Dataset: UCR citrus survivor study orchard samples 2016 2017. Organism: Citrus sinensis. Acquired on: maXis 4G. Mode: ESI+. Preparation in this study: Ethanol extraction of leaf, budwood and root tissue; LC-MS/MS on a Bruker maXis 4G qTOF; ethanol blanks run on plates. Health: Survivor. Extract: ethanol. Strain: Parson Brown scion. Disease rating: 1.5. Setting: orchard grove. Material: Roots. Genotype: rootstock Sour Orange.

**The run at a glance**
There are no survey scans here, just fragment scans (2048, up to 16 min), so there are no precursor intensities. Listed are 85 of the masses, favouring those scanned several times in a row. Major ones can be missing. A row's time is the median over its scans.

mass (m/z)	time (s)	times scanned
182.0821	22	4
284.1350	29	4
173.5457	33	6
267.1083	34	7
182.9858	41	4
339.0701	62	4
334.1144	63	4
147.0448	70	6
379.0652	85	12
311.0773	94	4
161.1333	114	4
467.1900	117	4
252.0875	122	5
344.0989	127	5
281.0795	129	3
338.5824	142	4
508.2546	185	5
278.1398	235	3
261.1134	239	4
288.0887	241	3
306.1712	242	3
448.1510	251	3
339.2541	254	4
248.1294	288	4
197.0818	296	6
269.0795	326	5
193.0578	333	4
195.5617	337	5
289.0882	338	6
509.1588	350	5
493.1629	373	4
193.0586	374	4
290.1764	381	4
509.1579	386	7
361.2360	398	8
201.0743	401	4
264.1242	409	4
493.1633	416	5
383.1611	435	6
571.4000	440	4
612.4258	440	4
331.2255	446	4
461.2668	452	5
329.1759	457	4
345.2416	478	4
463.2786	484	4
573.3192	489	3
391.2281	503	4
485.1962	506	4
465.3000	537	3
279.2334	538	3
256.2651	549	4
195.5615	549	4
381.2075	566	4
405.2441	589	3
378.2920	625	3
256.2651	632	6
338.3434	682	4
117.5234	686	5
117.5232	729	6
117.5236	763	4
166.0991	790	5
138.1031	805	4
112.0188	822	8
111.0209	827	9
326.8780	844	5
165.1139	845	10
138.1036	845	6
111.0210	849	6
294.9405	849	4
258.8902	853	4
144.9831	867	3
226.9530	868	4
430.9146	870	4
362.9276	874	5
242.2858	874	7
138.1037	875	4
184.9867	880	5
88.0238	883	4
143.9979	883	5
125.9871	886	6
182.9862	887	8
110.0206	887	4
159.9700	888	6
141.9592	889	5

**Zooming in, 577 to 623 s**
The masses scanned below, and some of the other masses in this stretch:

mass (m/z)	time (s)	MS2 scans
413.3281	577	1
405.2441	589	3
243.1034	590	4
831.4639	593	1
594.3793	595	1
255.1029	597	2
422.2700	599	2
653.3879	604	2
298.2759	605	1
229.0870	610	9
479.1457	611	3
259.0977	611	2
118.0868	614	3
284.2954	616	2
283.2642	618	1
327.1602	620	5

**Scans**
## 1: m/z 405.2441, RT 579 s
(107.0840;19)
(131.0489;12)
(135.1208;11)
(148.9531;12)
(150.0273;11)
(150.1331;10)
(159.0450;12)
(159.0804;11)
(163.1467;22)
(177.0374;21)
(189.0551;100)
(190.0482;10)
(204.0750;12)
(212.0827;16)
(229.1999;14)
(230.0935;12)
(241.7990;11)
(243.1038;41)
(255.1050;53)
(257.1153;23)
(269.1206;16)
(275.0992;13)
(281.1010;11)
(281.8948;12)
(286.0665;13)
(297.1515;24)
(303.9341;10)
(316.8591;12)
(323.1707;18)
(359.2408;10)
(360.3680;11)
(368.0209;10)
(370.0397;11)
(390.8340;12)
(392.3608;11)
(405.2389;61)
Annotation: Mass differences fit CH2O2 to 359.2408. Formula: undetermined. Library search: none.

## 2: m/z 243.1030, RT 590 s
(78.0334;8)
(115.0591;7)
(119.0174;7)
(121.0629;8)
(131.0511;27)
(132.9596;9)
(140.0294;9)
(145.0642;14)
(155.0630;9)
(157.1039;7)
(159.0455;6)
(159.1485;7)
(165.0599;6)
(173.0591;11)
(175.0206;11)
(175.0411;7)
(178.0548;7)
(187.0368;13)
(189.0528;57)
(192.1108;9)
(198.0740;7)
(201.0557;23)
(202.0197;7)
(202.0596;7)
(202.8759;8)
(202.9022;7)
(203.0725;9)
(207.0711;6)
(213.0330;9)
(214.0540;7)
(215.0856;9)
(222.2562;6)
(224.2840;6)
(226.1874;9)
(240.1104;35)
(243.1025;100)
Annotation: Tentative composition C15H15O3+.

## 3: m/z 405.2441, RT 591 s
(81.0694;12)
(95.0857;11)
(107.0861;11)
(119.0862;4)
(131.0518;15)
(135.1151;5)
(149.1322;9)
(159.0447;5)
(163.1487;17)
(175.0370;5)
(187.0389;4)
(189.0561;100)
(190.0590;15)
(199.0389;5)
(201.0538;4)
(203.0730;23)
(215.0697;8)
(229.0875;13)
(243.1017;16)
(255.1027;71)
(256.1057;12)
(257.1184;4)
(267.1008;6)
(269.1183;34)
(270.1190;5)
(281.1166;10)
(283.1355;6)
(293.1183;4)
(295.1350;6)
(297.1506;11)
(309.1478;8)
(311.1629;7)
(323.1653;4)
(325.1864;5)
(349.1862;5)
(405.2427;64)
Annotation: Small ions: 107.0861 C8H11+. Formula candidates: C27H33O3+ 0.24. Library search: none.

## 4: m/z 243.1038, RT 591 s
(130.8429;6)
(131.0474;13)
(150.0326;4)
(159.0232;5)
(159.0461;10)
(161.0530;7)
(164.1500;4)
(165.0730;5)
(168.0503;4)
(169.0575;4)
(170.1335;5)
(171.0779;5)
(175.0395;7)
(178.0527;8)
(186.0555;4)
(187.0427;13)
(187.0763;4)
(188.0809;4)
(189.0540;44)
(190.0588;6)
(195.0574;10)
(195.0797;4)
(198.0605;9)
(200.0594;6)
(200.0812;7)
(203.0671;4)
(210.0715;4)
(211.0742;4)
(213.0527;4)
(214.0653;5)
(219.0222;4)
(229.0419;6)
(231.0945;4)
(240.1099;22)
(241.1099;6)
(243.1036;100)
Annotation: Composition C15H15O3+; not identified further. This scan alone may not settle the call.

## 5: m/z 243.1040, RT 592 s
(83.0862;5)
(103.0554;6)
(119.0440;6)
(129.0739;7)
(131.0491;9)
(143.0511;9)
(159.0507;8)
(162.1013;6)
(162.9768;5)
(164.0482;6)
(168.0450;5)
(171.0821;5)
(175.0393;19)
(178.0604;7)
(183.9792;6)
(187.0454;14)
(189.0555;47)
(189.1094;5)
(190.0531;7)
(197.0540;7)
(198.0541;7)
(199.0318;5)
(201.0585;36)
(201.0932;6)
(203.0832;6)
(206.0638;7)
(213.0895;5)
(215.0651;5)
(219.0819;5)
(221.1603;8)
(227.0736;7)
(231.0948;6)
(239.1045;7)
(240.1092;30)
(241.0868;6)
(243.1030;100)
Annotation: Mass differences fit C2H2O to 201.0932, C3H6 to 201.0585. Small ions: 103.0554 C8H7+, 83.0862 C6H11+. Formula: undetermined. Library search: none.

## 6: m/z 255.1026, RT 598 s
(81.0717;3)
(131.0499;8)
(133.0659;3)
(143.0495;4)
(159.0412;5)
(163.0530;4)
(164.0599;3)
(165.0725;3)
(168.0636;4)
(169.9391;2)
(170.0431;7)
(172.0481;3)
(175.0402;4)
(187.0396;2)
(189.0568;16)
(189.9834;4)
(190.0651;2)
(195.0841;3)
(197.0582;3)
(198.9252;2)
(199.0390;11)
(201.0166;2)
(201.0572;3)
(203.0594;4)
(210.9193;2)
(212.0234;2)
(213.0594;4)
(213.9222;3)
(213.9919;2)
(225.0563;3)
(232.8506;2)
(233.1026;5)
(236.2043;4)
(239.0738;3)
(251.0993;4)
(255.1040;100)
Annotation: Tentative composition C16H15O3+.

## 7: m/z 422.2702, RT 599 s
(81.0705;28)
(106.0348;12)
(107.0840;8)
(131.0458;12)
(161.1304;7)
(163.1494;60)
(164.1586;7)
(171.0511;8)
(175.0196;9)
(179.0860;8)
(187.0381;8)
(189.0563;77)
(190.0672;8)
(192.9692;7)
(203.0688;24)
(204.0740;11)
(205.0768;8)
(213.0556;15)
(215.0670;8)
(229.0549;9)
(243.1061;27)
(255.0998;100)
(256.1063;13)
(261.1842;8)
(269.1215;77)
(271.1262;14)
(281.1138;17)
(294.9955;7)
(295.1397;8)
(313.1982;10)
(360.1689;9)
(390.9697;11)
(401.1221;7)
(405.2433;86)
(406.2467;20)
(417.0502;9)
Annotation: Small ions: 163.1494 C12H19+, 81.0705 C6H9+. Formula: undetermined. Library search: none.

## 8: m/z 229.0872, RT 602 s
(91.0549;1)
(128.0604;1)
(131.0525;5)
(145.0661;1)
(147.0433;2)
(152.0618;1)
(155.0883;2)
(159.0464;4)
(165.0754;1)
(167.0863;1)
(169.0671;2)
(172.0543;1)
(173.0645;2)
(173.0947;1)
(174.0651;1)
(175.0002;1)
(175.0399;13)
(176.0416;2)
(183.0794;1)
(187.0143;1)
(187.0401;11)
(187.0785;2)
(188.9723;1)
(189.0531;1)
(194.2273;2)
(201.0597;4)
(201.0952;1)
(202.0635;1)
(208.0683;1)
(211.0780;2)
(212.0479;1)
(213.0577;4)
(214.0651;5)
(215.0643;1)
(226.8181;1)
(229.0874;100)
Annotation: Ion C14H13O3+, likely [M+H]+ of C14H12O3; structure open. This scan alone may not settle the call. Confidence 0.91.
Possible structures for C14H12O3 [M+H]+ (probability):
  Seselin, CC1(C)C=Cc2c(ccc3ccc(=O)oc23)O1, p=0.17
  Xanthyletin, CC1(C)C=Cc2cc3ccc(=O)oc3cc2O1, p=0.10
  none of these, p=0.73
Fragment ions:
  229.0874 C14H13O3+ precursor
  213.0577 C13H9O3+ (loss of CH4)
  211.0780 C14H11O2+ (loss of H2O)
  187.0401 C11H7O3+ (loss of C3H6)
  175.0399 C10H7O3+ (loss of C4H6)
  169.0671 C12H9O+ (loss of C2H4O2)
  167.0863 C13H11+ (loss of CH2O3)
  145.0661 C10H9O+ (loss of C4H4O2)
  91.0549 C7H7+

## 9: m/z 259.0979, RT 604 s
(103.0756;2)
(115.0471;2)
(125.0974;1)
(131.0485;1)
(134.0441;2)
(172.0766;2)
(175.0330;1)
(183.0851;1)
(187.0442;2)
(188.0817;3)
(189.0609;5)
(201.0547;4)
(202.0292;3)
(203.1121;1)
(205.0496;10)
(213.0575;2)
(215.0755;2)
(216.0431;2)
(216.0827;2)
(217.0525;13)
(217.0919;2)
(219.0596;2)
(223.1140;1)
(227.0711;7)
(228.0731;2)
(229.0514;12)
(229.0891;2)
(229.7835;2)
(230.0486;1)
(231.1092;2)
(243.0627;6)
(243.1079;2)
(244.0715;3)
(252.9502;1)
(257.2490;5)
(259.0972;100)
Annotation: Composition C15H15O4+; not identified further.

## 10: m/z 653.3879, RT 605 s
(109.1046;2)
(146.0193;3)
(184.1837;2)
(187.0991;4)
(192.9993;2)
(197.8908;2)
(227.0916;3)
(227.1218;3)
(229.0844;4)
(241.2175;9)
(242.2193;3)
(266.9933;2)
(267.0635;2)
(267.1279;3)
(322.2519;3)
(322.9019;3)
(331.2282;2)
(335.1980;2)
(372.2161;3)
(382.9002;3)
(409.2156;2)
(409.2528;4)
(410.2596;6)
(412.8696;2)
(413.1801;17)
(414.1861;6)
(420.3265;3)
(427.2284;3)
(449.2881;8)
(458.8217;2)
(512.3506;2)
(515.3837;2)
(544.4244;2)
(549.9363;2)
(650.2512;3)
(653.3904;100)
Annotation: Ion C33H58NaO11+, likely [M+Na]+ of C33H58O11; structure open. This scan alone may not settle the call. Confidence 0.84.
Fragment ions:
  653.3904 C33H58NaO11+ precursor
  449.2881 C24H42NaO6+
  241.2175 C15H29O2+
  229.0844 C12H14NaO3+
  192.9993 C5H5O8+
  187.0991 C9H15O4+

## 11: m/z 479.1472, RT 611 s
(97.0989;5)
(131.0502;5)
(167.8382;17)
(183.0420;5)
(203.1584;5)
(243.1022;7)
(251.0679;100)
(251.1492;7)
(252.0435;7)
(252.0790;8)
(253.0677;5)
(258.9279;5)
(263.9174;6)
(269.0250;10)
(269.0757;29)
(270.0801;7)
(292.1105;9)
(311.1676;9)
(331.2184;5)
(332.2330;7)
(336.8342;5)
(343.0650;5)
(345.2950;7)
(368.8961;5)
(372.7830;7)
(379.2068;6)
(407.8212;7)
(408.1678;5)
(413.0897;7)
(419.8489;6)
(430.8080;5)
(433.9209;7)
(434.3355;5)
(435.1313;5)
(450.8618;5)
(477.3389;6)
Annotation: Tentative composition C28H24NaO6+. Another ion of the same compound would help confirm this. Confidence 0.71.
Fragment ions:
  343.0650 C21H11O5+
  251.0679 C14H12NaO3+
  183.0420 C10H8NaO2+
  131.0502 C9H7O+

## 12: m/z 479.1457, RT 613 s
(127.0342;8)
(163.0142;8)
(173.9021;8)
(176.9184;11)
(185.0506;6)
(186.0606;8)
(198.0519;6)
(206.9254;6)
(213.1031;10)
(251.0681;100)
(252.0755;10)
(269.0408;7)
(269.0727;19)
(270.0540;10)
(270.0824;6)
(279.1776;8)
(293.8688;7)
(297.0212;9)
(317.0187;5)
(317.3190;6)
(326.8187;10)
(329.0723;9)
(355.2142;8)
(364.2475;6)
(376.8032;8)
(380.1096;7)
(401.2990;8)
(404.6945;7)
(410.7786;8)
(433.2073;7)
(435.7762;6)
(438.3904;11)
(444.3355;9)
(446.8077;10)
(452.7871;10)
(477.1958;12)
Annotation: Tentative composition C28H24NaO6+. Another ion of the same compound would help confirm this. Confidence 0.56.
Fragment ions:
  251.0681 C14H12NaO3+

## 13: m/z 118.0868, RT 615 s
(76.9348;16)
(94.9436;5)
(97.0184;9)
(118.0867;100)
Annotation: Tentative composition C5H12NO2+.

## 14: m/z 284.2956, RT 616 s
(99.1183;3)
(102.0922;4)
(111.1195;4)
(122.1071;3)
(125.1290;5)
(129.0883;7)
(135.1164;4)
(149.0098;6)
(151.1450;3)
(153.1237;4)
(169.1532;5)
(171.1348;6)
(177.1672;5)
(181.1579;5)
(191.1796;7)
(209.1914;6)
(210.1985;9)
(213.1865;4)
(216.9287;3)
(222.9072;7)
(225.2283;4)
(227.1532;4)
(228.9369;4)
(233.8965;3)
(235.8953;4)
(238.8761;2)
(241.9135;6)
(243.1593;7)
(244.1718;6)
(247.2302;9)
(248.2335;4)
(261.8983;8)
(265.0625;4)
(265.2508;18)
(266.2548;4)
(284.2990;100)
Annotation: Tentative composition C18H38NO+. This scan alone may not settle the call.

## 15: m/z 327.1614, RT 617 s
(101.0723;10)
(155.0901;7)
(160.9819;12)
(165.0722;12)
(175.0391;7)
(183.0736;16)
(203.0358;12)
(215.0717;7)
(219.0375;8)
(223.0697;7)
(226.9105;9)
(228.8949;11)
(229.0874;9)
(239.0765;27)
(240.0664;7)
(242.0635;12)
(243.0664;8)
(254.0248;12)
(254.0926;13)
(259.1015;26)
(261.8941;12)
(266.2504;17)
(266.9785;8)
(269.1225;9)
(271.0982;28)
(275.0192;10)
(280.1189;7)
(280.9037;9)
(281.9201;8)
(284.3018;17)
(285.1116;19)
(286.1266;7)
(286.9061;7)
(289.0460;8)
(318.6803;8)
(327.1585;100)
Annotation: Tentative composition C20H23O4+. This scan alone may not settle the call.

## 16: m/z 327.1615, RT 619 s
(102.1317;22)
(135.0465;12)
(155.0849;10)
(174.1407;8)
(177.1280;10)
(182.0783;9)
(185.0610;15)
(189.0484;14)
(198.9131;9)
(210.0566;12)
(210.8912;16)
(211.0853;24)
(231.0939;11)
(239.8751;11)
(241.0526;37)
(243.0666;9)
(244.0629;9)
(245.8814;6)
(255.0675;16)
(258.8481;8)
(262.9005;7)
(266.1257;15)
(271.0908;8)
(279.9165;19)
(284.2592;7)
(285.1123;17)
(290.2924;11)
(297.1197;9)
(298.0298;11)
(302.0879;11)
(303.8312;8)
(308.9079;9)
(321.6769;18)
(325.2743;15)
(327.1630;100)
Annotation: Tentative composition C20H23O4+. This scan alone may not settle the call. Some main peaks are unassigned, so the spectrum may be mixed.

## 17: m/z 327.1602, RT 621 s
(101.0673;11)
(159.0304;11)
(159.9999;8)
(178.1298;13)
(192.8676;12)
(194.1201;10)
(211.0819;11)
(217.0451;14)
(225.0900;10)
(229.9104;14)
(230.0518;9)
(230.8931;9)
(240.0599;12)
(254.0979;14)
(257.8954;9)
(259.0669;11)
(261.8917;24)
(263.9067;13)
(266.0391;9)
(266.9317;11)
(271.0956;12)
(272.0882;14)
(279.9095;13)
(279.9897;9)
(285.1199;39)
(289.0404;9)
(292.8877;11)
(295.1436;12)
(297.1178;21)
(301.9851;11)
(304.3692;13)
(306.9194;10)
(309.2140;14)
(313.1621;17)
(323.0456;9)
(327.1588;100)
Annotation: Composition C20H23O4+; not identified further. This scan alone may not settle the call. Some main peaks are unassigned, so the spectrum may be mixed.

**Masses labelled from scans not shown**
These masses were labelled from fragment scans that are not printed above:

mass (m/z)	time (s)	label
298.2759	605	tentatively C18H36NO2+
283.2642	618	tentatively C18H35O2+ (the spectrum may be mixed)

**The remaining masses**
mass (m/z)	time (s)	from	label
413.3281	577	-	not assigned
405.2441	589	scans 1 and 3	not assigned
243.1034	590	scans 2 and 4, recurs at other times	tentatively C15H15O3+ (perhaps background, or a peak's tail)
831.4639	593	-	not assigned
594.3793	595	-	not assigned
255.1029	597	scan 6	tentatively C16H15O3+
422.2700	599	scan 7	not assigned
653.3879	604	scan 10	probably C33H58O11 [M+Na]+
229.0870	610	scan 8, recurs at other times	probably C14H12O3 [M+H]+ (perhaps background, or a peak's tail)
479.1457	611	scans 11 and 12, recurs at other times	tentatively C28H24NaO6+ (perhaps background, or a peak's tail)
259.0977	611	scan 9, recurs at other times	probably C15H15O4+ (perhaps background, or a peak's tail)
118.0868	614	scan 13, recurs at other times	tentatively C5H12NO2+ (perhaps background, or a peak's tail)
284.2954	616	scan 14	tentatively C18H38NO+
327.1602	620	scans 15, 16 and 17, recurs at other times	tentatively C20H23O4+ (perhaps background, or a peak's tail)